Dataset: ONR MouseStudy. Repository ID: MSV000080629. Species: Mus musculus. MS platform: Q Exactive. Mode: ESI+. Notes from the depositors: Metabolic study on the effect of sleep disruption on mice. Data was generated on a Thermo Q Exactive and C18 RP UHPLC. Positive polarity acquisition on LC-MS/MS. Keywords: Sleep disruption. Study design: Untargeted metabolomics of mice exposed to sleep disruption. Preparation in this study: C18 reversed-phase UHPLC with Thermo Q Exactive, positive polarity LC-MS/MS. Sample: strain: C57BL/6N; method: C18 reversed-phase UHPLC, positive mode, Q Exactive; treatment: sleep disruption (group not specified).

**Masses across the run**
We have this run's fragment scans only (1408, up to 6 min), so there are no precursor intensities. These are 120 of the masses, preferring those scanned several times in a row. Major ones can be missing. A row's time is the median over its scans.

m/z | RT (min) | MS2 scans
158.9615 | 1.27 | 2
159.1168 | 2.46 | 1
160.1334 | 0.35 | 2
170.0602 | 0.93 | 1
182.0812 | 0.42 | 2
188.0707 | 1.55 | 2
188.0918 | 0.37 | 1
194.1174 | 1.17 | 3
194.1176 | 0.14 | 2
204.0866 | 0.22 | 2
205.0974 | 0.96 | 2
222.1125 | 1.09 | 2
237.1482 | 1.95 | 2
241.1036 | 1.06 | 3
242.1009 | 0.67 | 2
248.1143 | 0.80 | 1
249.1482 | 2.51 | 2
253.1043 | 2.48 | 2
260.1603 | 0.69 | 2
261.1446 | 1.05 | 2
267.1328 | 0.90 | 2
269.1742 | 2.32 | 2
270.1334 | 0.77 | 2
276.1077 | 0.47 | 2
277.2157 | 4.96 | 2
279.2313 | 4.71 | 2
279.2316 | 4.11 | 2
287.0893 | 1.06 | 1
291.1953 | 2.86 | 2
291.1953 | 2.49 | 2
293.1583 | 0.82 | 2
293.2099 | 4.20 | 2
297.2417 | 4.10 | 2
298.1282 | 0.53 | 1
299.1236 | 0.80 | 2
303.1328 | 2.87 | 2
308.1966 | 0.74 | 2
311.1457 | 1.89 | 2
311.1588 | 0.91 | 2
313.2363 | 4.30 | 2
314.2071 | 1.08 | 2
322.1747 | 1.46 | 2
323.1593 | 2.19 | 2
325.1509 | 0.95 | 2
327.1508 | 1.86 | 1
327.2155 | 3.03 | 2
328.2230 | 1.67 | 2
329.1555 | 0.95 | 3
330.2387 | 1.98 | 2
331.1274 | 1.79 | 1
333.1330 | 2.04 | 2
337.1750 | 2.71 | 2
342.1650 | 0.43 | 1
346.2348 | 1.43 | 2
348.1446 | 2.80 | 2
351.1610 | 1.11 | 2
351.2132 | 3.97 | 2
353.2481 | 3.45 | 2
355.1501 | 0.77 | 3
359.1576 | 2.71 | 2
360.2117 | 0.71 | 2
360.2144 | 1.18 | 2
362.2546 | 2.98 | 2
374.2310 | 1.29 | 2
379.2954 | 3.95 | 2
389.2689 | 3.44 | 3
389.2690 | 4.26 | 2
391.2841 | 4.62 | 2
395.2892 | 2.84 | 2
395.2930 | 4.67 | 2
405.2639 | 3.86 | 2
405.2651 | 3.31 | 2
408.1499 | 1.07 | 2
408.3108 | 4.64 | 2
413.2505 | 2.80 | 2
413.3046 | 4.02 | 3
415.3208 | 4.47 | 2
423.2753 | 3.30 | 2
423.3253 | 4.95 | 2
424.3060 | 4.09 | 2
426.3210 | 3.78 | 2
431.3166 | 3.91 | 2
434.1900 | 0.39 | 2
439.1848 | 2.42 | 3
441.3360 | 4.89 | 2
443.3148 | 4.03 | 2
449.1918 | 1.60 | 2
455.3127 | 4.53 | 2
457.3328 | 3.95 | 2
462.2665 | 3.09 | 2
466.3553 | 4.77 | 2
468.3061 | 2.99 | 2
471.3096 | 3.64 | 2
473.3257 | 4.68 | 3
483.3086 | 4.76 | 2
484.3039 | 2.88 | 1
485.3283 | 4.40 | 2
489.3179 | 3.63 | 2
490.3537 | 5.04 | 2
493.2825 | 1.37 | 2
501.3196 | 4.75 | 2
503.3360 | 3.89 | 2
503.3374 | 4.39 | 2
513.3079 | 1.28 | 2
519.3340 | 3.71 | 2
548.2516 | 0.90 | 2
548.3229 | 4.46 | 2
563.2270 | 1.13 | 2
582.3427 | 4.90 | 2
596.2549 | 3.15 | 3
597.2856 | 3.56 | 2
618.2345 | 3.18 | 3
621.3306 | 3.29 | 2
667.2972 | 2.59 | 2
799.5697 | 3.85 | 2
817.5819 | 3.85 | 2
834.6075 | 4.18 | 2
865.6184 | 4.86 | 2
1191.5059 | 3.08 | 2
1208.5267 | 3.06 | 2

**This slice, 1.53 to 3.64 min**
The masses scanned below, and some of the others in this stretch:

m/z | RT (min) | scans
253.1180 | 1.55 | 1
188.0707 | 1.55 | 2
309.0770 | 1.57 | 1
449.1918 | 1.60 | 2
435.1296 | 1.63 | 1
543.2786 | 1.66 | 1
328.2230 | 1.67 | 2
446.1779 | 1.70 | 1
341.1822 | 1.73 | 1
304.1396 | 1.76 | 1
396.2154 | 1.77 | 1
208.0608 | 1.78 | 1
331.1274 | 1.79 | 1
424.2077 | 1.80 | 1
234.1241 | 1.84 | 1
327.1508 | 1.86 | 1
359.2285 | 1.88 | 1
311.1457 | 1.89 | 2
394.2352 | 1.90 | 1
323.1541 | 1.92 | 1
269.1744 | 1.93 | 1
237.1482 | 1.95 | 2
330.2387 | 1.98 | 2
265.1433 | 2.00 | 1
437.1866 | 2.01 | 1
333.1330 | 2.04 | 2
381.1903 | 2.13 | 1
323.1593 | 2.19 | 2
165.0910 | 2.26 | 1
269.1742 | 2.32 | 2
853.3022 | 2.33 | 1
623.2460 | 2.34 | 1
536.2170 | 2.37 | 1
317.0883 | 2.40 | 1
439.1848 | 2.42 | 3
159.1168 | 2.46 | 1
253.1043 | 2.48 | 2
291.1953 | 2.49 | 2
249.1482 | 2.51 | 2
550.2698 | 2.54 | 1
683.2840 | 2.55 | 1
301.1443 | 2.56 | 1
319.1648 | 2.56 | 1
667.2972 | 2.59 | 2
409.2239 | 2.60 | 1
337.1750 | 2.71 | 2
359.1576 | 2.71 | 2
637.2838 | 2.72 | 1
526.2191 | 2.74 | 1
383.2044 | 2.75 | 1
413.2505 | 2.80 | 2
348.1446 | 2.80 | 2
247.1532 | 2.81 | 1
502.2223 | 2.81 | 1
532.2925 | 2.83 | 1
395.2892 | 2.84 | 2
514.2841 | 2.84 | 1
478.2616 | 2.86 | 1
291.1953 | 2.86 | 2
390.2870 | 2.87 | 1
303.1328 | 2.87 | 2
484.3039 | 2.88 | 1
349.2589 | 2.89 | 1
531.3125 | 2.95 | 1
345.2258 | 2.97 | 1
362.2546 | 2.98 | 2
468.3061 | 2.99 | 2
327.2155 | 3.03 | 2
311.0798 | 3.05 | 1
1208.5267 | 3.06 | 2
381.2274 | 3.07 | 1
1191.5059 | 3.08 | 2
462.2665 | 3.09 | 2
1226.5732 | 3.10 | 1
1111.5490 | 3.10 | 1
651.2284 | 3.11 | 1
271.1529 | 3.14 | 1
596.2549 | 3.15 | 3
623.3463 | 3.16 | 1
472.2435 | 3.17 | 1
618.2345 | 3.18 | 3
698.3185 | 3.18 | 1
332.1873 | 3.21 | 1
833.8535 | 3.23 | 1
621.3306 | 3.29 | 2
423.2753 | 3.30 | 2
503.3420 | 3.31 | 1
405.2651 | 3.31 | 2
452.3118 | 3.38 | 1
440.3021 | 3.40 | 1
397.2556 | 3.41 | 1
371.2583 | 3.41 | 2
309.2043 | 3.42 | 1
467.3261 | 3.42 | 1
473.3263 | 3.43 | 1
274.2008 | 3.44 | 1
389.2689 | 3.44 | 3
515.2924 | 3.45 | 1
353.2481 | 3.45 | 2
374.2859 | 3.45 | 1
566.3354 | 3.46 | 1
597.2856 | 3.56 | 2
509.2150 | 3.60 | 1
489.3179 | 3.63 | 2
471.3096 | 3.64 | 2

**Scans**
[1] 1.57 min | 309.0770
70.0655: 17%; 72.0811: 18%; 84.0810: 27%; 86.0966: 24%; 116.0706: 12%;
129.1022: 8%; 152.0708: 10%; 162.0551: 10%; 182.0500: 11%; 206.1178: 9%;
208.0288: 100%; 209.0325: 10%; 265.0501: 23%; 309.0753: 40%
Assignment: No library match. Formula: undetermined. By mass alone: 116.0706 C5H10NO2+, 86.0966 C5H12N+, 84.0810 C5H10N+, 72.0811 C4H10N+, 70.0655 C4H8N+.

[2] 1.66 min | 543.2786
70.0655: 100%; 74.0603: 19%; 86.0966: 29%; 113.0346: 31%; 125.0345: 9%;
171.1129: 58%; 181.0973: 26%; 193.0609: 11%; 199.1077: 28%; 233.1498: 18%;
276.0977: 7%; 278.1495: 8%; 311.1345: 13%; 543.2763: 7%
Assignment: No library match. Candidate ion formulas, none certain: C28H39N4O7+ 0.12. By mass alone: 125.0345 C5H5N2O2+, 113.0346 C4H5N2O2+, 86.0966 C5H12N+, 74.0603 C3H8NO+, 70.0655 C4H8N+.

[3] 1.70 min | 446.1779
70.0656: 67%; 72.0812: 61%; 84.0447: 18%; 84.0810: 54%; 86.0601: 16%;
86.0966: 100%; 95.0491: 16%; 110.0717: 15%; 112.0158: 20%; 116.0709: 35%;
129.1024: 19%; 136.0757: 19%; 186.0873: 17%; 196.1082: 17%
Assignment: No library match. Formula: undetermined. By mass alone: 129.1024 C6H13N2O+, 116.0709 C5H10NO2+, 86.0966 C5H12N+, 86.0601 C4H8NO+, 84.0810 C5H10N+, 84.0447 C4H6NO+, 72.0812 C4H10N+, 70.0656 C4H8N+.

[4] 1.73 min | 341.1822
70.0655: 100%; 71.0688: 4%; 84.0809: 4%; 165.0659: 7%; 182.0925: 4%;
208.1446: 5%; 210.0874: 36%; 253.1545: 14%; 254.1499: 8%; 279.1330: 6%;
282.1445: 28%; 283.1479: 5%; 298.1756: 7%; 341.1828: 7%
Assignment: Tentative composition C15H25N4O5+. This ion alone may not settle the call.
Peak assignments: 70.0655 C4H8N+; 84.0809 C5H10N+; 165.0659 C8H9N2O2+; 182.0925 C8H12N3O2+; 208.1446 C11H18N3O+; 210.0874 C9H12N3O3+; 253.1545 C13H21N2O3+; 254.1499 C12H20N3O3+; 279.1330 C14H19N2O4+; 282.1445 C13H20N3O4+; 298.1756 C14H24N3O4+; 341.1828 C15H25N4O5+ (precursor)

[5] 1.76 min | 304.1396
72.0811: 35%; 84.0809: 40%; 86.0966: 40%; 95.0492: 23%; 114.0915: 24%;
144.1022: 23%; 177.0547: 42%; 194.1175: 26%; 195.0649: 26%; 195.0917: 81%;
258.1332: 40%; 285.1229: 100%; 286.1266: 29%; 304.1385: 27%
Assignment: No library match. Formula: undetermined. Neutral losses: CH2O2 to 258.1332. By mass alone: 144.1022 C7H14NO2+, 86.0966 C5H12N+, 84.0809 C5H10N+, 72.0811 C4H10N+.

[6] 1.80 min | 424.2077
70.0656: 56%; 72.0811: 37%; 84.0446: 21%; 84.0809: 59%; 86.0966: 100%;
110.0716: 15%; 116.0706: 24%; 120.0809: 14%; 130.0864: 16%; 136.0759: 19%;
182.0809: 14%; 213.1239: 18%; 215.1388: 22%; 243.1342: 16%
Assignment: Tentatively Glu-Leu-Tyr, CC(C)CC(NC(=O)C(N)CCC(=O)O)C(=O)NC(Cc1ccc(O)cc1)C(=O)O or a related isomer (C20H29N3O7, [M+H]+). Class: Polypeptides.
Peak assignments: 70.0656 C4H8N+; 72.0811 C4H10N+; 84.0446 C4H6NO+; 84.0809 C5H10N+; 86.0966 C5H12N+; 110.0716 C5H8N3+; 116.0706 C5H10NO2+; 120.0809 C8H10N+; 130.0864 C6H12NO2+; 136.0759 C8H10NO+; 182.0809 C9H12NO3+; 213.1239 C10H17N2O3+; 215.1388 C10H19N2O3+; 243.1342 C11H19N2O4+
Possible structures for C20H29N3O7 [M+H]+ (probability): 7% Glu-Leu-Tyr, CC(C)CC(NC(=O)C(N)CCC(=O)O)C(=O)NC(Cc1ccc(O)cc1)C(=O)O; 5% Leu-Glu-Tyr, CC(C)CC(N)C(=O)NC(CCC(=O)O)C(=O)NC(Cc1ccc(O)cc1)C(=O)O; 4% Glu-Ile-Tyr, CCC(C)C(NC(=O)C(N)CCC(=O)O)C(=O)NC(Cc1ccc(O)cc1)C(=O)O; 3% Ile-Glu-Tyr, CCC(C)C(N)C(=O)NC(CCC(=O)O)C(=O)NC(Cc1ccc(O)cc1)C(=O)O; 81% something else

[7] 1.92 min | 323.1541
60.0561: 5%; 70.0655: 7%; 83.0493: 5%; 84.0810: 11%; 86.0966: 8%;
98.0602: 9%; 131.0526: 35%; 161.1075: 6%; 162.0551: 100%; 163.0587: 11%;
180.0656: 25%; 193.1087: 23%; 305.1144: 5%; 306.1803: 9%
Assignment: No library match. Formula: undetermined. By mass alone: 161.1075 C10H13N2+, 86.0966 C5H12N+, 84.0810 C5H10N+, 70.0655 C4H8N+.

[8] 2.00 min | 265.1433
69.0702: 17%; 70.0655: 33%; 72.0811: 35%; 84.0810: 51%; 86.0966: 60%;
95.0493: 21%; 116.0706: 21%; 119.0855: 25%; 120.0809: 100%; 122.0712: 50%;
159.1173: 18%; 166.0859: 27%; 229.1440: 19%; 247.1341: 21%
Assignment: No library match. Formula: undetermined. Neutral losses: C6H10O4 to 119.0855. By mass alone: 159.1173 C12H15+, 120.0809 C8H10N+, 119.0855 C9H11+, 116.0706 C5H10NO2+, 86.0966 C5H12N+, 84.0810 C5H10N+, 72.0811 C4H10N+, 70.0655 C4H8N+, 69.0702 C5H9+.

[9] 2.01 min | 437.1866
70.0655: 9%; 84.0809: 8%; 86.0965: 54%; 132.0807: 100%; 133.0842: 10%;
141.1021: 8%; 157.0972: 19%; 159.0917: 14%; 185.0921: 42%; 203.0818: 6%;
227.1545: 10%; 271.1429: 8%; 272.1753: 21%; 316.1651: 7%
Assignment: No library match. Formula: undetermined. By mass alone: 159.0917 C10H11N2+, 132.0807 C9H10N+, 86.0965 C5H12N+, 84.0809 C5H10N+, 70.0655 C4H8N+.

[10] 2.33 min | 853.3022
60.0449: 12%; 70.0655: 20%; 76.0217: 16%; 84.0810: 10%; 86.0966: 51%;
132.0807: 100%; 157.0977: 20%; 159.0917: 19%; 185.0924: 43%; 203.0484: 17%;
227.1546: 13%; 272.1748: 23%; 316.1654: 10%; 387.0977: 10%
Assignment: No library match. Formula: undetermined. By mass alone: 159.0917 C10H11N2+, 132.0807 C9H10N+, 86.0966 C5H12N+, 84.0810 C5H10N+, 70.0655 C4H8N+, 60.0449 C2H6NO+.

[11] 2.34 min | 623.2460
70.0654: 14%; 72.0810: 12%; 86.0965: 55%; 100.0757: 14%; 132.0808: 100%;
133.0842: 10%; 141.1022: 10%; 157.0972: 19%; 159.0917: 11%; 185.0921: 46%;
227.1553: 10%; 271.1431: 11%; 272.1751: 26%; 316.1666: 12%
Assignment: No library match. Formula: undetermined. By mass alone: 159.0917 C10H11N2+, 132.0808 C9H10N+, 86.0965 C5H12N+, 72.0810 C4H10N+, 70.0654 C4H8N+.

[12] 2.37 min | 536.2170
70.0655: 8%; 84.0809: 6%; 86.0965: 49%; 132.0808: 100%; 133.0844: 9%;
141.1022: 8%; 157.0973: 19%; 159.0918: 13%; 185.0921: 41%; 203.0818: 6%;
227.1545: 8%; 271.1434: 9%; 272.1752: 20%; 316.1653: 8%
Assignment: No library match. Formula: undetermined. By mass alone: 159.0918 C10H11N2+, 132.0808 C9H10N+, 86.0965 C5H12N+, 84.0809 C5H10N+, 70.0655 C4H8N+.

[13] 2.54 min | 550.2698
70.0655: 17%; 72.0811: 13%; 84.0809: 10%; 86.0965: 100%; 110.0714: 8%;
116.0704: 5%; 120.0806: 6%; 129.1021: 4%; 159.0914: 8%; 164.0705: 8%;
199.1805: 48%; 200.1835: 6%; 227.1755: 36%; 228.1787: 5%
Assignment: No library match. Formula: undetermined. By mass alone: 159.0914 C10H11N2+, 120.0806 C8H10N+, 116.0704 C5H10NO2+, 86.0965 C5H12N+, 84.0809 C5H10N+, 72.0811 C4H10N+, 70.0655 C4H8N+.

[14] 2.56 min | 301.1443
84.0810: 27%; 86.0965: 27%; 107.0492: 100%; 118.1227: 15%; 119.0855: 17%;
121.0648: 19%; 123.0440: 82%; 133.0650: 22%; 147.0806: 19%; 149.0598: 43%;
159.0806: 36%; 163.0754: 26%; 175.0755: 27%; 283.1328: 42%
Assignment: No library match. Formula: undetermined. Neutral losses: H2O to 283.1328. By mass alone: 119.0855 C9H11+, 118.1227 C6H16NO+, 86.0965 C5H12N+, 84.0810 C5H10N+.

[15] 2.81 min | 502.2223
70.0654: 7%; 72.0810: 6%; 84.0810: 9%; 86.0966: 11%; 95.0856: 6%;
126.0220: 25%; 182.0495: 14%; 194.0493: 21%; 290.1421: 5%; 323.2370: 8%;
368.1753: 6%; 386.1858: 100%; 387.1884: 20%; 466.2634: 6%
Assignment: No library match. Formula: undetermined. By mass alone: 95.0856 C7H11+, 86.0966 C5H12N+, 84.0810 C5H10N+, 72.0810 C4H10N+, 70.0654 C4H8N+.

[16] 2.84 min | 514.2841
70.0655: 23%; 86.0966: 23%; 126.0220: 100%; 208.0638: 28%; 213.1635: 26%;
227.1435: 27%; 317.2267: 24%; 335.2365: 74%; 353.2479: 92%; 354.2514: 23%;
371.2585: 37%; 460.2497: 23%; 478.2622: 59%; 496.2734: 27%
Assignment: [M+H]+ of C26H43NO7S; best candidate, uncertain: 7-oxo-taurodeoxycholate, CC(CCC(=O)NCCS(=O)(=O)O)C1CCC2C3C(=O)CC4CC(O)CCC4(C)C3CC(O)C12C.
Peak assignments: 70.0655 C4H8N+; 86.0966 C5H12N+; 126.0220 C2H8NO3S+; 208.0638 C7H14NO4S+; 213.1635 C16H21+; 227.1435 C16H19O+; 317.2267 C24H29+; 335.2365 C24H31O+; 353.2479 C24H33O2+; 371.2585 C24H35O3+; 460.2497 C26H38NO4S+; 478.2622 C26H40NO5S+; 496.2734 C26H42NO6S+
Possible structures for C26H43NO7S [M+H]+ (probability): 66% 7-oxo-taurodeoxycholate, CC(CCC(=O)NCCS(=O)(=O)O)C1CCC2C3C(=O)CC4CC(O)CCC4(C)C3CC(O)C12C; 34% something else

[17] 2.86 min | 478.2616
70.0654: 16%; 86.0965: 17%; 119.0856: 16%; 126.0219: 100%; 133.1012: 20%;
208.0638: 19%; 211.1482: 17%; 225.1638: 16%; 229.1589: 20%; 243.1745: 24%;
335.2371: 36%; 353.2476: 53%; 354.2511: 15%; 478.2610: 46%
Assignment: Elutes with scan 16, and together they fit one molecule, C26H43NO7S, as [M+H]+ there and [M+H-2H2O]+ here. The ion is then C26H40NO5S+.
Peak assignments: 70.0654 C4H8N+; 86.0965 C5H12N+; 119.0856 C9H11+; 126.0219 C2H8NO3S+; 208.0638 C7H14NO4S+; 211.1482 C16H19+; 225.1638 C17H21+; 229.1589 C16H21O+; 243.1745 C17H23O+; 335.2371 C24H31O+; 353.2476 C24H33O2+; 478.2610 C26H40NO5S+ (precursor)

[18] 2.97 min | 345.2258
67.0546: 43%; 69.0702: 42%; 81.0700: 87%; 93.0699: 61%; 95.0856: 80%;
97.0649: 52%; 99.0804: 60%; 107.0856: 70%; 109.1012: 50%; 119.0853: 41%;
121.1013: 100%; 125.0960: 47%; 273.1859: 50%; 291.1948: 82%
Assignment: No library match. Formula: undetermined. Neutral losses: 3 H2O to 291.1948. By mass alone: 119.0853 C9H11+, 109.1012 C8H13+, 107.0856 C8H11+, 95.0856 C7H11+, 93.0699 C7H9+, 81.0700 C6H9+, 69.0702 C5H9+, 67.0546 C5H7+.

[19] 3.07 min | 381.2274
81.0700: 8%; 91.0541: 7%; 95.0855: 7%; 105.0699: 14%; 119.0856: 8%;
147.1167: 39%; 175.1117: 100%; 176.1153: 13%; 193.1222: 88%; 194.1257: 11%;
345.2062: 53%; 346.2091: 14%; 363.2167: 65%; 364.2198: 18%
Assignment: The ion is C21H33O6+.
Peak assignments: 81.0700 C6H9+; 91.0541 C7H7+; 95.0855 C7H11+; 105.0699 C8H9+; 119.0856 C9H11+; 175.1117 C12H15O+; 193.1222 C12H17O2+; 345.2062 C21H29O4+; 363.2167 C21H31O5+

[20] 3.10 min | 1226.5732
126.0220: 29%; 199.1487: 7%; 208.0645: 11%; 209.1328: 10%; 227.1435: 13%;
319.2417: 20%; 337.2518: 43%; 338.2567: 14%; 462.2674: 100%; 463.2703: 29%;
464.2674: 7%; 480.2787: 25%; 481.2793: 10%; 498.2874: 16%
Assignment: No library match. Formula: undetermined.

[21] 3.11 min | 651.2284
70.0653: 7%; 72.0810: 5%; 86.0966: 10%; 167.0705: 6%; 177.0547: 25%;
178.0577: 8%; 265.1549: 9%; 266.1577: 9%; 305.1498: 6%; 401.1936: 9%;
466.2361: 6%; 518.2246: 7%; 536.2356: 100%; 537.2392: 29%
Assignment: C25H40N4O14P+ fits the precursor's mass; [M+H]+ of C25H39N4O14P. Structure not assigned.
Peak assignments: 70.0653 C4H8N+; 72.0810 C4H10N+; 86.0966 C5H12N+; 167.0705 C9H11O3+; 466.2361 C24H37NO6P+

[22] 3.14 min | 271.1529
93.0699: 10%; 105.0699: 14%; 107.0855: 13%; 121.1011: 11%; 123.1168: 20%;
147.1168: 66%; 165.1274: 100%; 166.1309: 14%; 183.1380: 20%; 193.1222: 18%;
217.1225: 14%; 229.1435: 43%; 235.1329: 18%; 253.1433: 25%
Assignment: Ion C14H23O5+, likely [M+H]+ of C14H22O5; structure open.
Peak assignments: 93.0699 C7H9+; 105.0699 C8H9+; 107.0855 C8H11+; 123.1168 C9H15+; 165.1274 C11H17O+; 183.1380 C11H19O2+; 193.1222 C12H17O2+; 217.1225 C14H17O2+; 229.1435 C12H21O4+; 235.1329 C14H19O3+; 253.1433 C14H21O4+

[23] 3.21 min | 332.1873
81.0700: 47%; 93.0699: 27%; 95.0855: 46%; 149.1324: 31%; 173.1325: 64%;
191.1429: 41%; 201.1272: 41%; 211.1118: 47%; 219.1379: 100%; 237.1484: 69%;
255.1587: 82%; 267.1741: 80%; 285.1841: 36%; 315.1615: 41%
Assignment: The ion is C16H30NO4S+.
Peak assignments: 81.0700 C6H9+; 93.0699 C7H9+; 95.0855 C7H11+; 149.1324 C11H17+; 173.1325 C13H17+; 191.1429 C13H19O+; 201.1272 C14H17O+; 219.1379 C14H19O2+; 237.1484 C14H21O3+; 255.1587 C14H23O4+; 315.1615 C16H27O4S+

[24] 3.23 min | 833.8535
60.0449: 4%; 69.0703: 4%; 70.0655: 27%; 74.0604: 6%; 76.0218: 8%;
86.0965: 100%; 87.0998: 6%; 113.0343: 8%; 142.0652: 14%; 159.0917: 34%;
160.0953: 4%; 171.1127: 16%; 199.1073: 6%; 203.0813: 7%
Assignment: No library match. Formula: undetermined. By mass alone: 159.0917 C10H11N2+, 142.0652 C10H8N+, 113.0343 C4H5N2O2+, 86.0965 C5H12N+, 74.0604 C3H8NO+, 70.0655 C4H8N+.

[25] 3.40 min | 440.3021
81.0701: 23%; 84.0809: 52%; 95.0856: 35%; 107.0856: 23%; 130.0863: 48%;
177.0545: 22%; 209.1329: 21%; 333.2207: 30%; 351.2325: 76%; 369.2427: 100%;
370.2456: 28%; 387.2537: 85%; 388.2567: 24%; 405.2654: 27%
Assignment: The ion is C24H42NO6+.
Peak assignments: 81.0701 C6H9+; 95.0856 C7H11+; 107.0856 C8H11+; 177.0545 C10H9O3+; 209.1329 C16H17+; 351.2325 C24H31O2+; 369.2427 C24H33O3+; 387.2537 C24H35O4+; 405.2654 C24H37O5+

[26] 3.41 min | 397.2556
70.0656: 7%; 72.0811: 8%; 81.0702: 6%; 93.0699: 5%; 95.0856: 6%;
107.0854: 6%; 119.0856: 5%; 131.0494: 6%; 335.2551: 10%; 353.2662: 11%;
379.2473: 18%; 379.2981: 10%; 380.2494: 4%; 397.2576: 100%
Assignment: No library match. Formula: undetermined. Neutral losses: CO2 to 353.2662. By mass alone: 119.0856 C9H11+, 107.0854 C8H11+, 95.0856 C7H11+, 93.0699 C7H9+, 81.0702 C6H9+, 72.0811 C4H10N+, 70.0656 C4H8N+.

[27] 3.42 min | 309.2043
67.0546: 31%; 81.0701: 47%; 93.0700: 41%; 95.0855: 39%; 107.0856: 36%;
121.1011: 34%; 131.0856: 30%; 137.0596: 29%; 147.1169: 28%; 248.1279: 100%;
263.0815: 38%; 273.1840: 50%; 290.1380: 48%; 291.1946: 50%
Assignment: The ion is C18H29O4+. This scan alone may not settle the call.
Peak assignments: 67.0546 C5H7+; 81.0701 C6H9+; 93.0700 C7H9+; 95.0855 C7H11+; 107.0856 C8H11+; 131.0856 C10H11+; 137.0596 C8H9O2+; 273.1840 C18H25O2+; 291.1946 C18H27O3+

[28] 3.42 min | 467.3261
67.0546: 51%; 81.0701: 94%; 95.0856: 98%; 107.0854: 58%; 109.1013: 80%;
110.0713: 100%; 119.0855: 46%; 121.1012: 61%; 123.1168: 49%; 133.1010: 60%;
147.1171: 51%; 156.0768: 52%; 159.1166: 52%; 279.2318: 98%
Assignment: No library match. Formula: undetermined. By mass alone: 159.1166 C12H15+, 123.1168 C9H15+, 119.0855 C9H11+, 109.1013 C8H13+, 107.0854 C8H11+, 95.0856 C7H11+, 81.0701 C6H9+, 67.0546 C5H7+.

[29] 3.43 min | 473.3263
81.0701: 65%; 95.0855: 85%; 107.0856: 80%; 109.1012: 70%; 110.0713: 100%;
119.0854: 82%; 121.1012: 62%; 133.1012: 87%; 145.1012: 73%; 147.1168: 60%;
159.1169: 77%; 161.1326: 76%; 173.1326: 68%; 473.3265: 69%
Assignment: The ion is C29H45O5+.
Peak assignments: 81.0701 C6H9+; 95.0855 C7H11+; 107.0856 C8H11+; 109.1012 C8H13+; 119.0854 C9H11+; 159.1169 C12H15+; 161.1326 C12H17+; 173.1326 C13H17+; 473.3265 C29H45O5+ (precursor)

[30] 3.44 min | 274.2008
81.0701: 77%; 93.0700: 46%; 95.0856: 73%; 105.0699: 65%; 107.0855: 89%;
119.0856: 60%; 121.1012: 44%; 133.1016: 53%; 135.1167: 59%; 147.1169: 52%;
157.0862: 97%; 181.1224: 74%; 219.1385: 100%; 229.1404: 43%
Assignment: Ion C14H28NO4+, likely [M+NH4]+ of C14H24O4; structure open.
Peak assignments: 81.0701 C6H9+; 93.0700 C7H9+; 95.0856 C7H11+; 105.0699 C8H9+; 107.0855 C8H11+; 119.0856 C9H11+; 135.1167 C10H15+; 157.0862 C8H13O3+; 181.1224 C11H17O2+

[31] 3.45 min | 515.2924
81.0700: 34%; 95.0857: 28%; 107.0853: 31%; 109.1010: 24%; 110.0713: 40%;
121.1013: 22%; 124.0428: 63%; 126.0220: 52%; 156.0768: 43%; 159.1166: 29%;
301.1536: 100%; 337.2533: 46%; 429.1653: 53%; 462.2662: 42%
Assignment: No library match. Formula: undetermined. By mass alone: 159.1166 C12H15+, 109.1010 C8H13+, 107.0853 C8H11+, 95.0857 C7H11+, 81.0700 C6H9+.

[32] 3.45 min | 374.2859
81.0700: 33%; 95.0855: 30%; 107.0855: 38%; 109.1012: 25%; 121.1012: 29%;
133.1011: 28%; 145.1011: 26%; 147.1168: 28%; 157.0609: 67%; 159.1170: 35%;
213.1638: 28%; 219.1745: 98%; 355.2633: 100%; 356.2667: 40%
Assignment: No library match. Formula: undetermined. By mass alone: 159.1170 C12H15+, 157.0609 C6H9N2O3+, 109.1012 C8H13+, 107.0855 C8H11+, 95.0855 C7H11+, 81.0700 C6H9+.

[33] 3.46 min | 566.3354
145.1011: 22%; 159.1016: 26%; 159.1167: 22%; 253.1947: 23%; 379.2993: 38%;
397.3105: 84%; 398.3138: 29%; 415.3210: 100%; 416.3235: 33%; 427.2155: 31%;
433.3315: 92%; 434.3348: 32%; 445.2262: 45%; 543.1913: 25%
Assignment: Tentative composition C27H52NO9S+.

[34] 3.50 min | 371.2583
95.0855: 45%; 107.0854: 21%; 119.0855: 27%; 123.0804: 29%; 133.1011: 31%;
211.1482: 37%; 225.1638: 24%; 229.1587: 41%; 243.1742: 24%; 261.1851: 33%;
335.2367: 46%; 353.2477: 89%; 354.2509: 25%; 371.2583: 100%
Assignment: The ion is C24H35O3+.
Peak assignments: 95.0855 C7H11+; 107.0854 C8H11+; 119.0855 C9H11+; 123.0804 C8H11O+; 211.1482 C16H19+; 225.1638 C17H21+; 229.1587 C16H21O+; 243.1742 C17H23O+; 261.1851 C17H25O2+; 335.2367 C24H31O+; 353.2477 C24H33O2+; 371.2583 C24H35O3+ (precursor)

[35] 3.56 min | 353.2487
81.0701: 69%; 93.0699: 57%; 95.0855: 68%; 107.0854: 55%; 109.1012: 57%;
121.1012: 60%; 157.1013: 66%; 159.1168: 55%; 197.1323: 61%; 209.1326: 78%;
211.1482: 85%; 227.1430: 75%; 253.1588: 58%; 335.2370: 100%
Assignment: The ion is C24H33O2+.
Peak assignments: 81.0701 C6H9+; 93.0699 C7H9+; 95.0855 C7H11+; 107.0854 C8H11+; 109.1012 C8H13+; 157.1013 C12H13+; 159.1168 C12H15+; 197.1323 C15H17+; 209.1326 C16H17+; 211.1482 C16H19+; 227.1430 C16H19O+; 253.1588 C18H21O+; 335.2370 C24H31O+

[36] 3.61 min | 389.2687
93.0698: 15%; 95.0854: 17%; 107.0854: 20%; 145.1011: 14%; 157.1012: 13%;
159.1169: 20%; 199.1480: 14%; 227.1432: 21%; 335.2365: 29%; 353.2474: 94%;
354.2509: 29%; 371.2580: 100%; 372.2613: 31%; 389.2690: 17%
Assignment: The ion is C24H37O4+.
Peak assignments: 93.0698 C7H9+; 95.0854 C7H11+; 107.0854 C8H11+; 157.1012 C12H13+; 159.1169 C12H15+; 199.1480 C15H19+; 227.1432 C16H19O+; 335.2365 C24H31O+; 353.2474 C24H33O2+; 371.2580 C24H35O3+; 389.2690 C24H37O4+ (precursor)
Possible structures (probability): 4% 3beta-Hydroxy-11-oxo-5beta-chol-8-en-24-oic Acid, CC(CCC(=O)O)C1CCC2C3=C(C(=O)CC21C)C1(C)CCC(O)CC1CC3 as [M+H]+; 4% 3,12-Diketocholanic acid, CC(CCC(=O)O)C1CCC2C3CCC4CC(=O)CCC4(C)C3CC(=O)C12C as [M+H]+; 3% 3beta,7alpha,12alpha-Trihydroxychol-5-en-24-oic Acid, CC(CCC(=O)O)C1CCC2C3C(O)C=C4CC(O)CCC4(C)C3CC(O)C12C as [M+H-H2O]+; 89% something else

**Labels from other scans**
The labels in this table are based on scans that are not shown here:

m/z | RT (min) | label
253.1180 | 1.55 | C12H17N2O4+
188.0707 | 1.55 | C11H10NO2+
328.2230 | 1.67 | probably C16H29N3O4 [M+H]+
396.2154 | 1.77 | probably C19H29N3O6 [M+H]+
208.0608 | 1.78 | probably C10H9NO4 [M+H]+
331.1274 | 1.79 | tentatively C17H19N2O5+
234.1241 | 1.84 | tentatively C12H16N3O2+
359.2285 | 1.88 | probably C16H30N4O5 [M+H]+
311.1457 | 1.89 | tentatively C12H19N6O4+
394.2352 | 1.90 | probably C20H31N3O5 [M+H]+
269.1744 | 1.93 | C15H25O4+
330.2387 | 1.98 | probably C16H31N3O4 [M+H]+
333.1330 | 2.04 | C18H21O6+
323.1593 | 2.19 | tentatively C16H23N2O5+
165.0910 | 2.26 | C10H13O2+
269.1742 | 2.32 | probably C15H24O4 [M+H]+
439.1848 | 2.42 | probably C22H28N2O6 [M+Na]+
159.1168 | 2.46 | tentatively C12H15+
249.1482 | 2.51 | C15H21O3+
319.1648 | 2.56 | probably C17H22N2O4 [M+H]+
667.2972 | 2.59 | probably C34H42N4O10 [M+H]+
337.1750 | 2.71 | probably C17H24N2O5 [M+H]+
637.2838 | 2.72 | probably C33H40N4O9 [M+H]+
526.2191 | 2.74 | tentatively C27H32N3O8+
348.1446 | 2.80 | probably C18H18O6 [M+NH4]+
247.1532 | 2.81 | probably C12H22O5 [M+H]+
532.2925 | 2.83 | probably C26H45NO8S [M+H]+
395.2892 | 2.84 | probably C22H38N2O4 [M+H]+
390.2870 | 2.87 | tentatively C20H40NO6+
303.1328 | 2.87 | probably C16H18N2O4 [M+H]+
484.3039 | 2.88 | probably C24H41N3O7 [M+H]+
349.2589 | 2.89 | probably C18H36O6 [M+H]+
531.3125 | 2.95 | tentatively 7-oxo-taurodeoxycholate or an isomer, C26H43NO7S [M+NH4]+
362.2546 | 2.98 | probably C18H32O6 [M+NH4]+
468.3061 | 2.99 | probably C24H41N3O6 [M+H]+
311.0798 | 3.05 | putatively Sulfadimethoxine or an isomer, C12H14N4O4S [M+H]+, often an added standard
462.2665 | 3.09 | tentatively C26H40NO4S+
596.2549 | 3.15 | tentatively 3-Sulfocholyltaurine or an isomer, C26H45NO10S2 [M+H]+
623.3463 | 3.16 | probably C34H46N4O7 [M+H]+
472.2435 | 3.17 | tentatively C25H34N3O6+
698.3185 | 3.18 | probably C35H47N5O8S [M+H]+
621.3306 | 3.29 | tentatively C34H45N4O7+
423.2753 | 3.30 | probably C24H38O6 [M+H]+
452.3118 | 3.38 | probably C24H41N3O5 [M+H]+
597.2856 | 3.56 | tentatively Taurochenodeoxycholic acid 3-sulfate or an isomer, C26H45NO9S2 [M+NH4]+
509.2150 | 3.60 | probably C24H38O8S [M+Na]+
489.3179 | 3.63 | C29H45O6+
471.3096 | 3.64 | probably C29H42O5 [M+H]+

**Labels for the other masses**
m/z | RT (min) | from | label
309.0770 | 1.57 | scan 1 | not assigned
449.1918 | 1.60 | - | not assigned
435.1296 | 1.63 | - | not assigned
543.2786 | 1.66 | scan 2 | not assigned
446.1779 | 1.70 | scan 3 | not assigned
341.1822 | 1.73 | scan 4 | tentatively C15H25N4O5+
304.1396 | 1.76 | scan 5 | not assigned
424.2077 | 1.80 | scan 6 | tentatively Glu-Leu-Tyr or an isomer, C20H29N3O7 [M+H]+
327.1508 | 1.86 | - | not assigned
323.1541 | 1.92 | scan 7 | not assigned
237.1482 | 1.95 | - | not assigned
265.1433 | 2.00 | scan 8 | not assigned
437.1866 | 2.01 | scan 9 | not assigned
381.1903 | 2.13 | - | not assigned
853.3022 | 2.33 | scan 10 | not assigned
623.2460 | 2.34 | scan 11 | not assigned
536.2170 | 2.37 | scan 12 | not assigned
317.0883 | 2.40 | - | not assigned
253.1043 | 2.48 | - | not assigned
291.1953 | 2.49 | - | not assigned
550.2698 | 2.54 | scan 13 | not assigned
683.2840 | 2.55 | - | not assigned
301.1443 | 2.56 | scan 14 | not assigned
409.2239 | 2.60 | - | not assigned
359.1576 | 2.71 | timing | probably [M+Na]+ of the molecule that gives 337.1750 (C17H24N2O5)
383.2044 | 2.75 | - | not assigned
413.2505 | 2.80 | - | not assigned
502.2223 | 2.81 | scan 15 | not assigned
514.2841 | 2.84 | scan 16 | tentatively 7-oxo-taurodeoxycholate, C26H43NO7S [M+H]+
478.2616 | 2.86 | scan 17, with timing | probably [M+H-2H2O]+ of the molecule that gives 514.2841 (tentatively 7-oxo-taurodeoxycholate)
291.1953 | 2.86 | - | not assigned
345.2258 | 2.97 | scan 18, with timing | probably [M+H]+ of the molecule that gives 362.2546 (C18H32O6)
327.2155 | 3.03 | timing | probably [M+H-H2O]+ of the molecule that gives 362.2546 (C18H32O6)
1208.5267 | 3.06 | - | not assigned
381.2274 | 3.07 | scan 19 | C21H33O6+
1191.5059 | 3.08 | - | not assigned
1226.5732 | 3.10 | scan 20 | not assigned
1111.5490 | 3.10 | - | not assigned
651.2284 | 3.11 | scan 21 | probably C25H39N4O14P [M+H]+
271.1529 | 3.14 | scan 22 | probably C14H22O5 [M+H]+
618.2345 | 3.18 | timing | probably [M+Na]+ of the molecule that gives 596.2549 (tentatively 3-Sulfocholyltaurine or an isomer)
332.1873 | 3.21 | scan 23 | C16H30NO4S+
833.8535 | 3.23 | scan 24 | not assigned
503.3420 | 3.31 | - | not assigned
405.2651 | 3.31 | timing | probably [M+H-H2O]+ of the molecule that gives 423.2753 (C24H38O6)
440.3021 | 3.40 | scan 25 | C24H42NO6+
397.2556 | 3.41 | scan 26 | not assigned
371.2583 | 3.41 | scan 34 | C24H35O3+
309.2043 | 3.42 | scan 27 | probably C18H29O4+
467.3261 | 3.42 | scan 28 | not assigned
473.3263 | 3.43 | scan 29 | C29H45O5+
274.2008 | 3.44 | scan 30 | probably C14H24O4 [M+NH4]+
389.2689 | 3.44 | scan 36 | C24H37O4+
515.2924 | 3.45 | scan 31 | not assigned
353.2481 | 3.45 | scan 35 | C24H33O2+
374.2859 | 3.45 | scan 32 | not assigned
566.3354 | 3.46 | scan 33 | tentatively C27H52NO9S+

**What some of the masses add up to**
- At 2.71 min, 2 masses probably come from one molecule, C17H24N2O5: 337.1750 [M+H]+ and 359.1576 [M+Na]+.
- At 2.84 min, 2 masses probably come from one molecule, tentatively 7-oxo-taurodeoxycholate (C26H43NO7S): 514.2841 [M+H]+ and 478.2616 [M+H-2H2O]+.
- At 2.98 min, 3 masses probably come from one molecule, C18H32O6: 362.2546 [M+NH4]+, 345.2258 [M+H]+ and 327.2155 [M+H-H2O]+.
- At 3.15 min, 2 masses probably come from one molecule, tentatively 3-Sulfocholyltaurine or an isomer (C26H45NO10S2): 596.2549 [M+H]+ and 618.2345 [M+Na]+.
- At 3.30 min, 2 masses probably come from one molecule, C24H38O6: 423.2753 [M+H]+ and 405.2651 [M+H-H2O]+.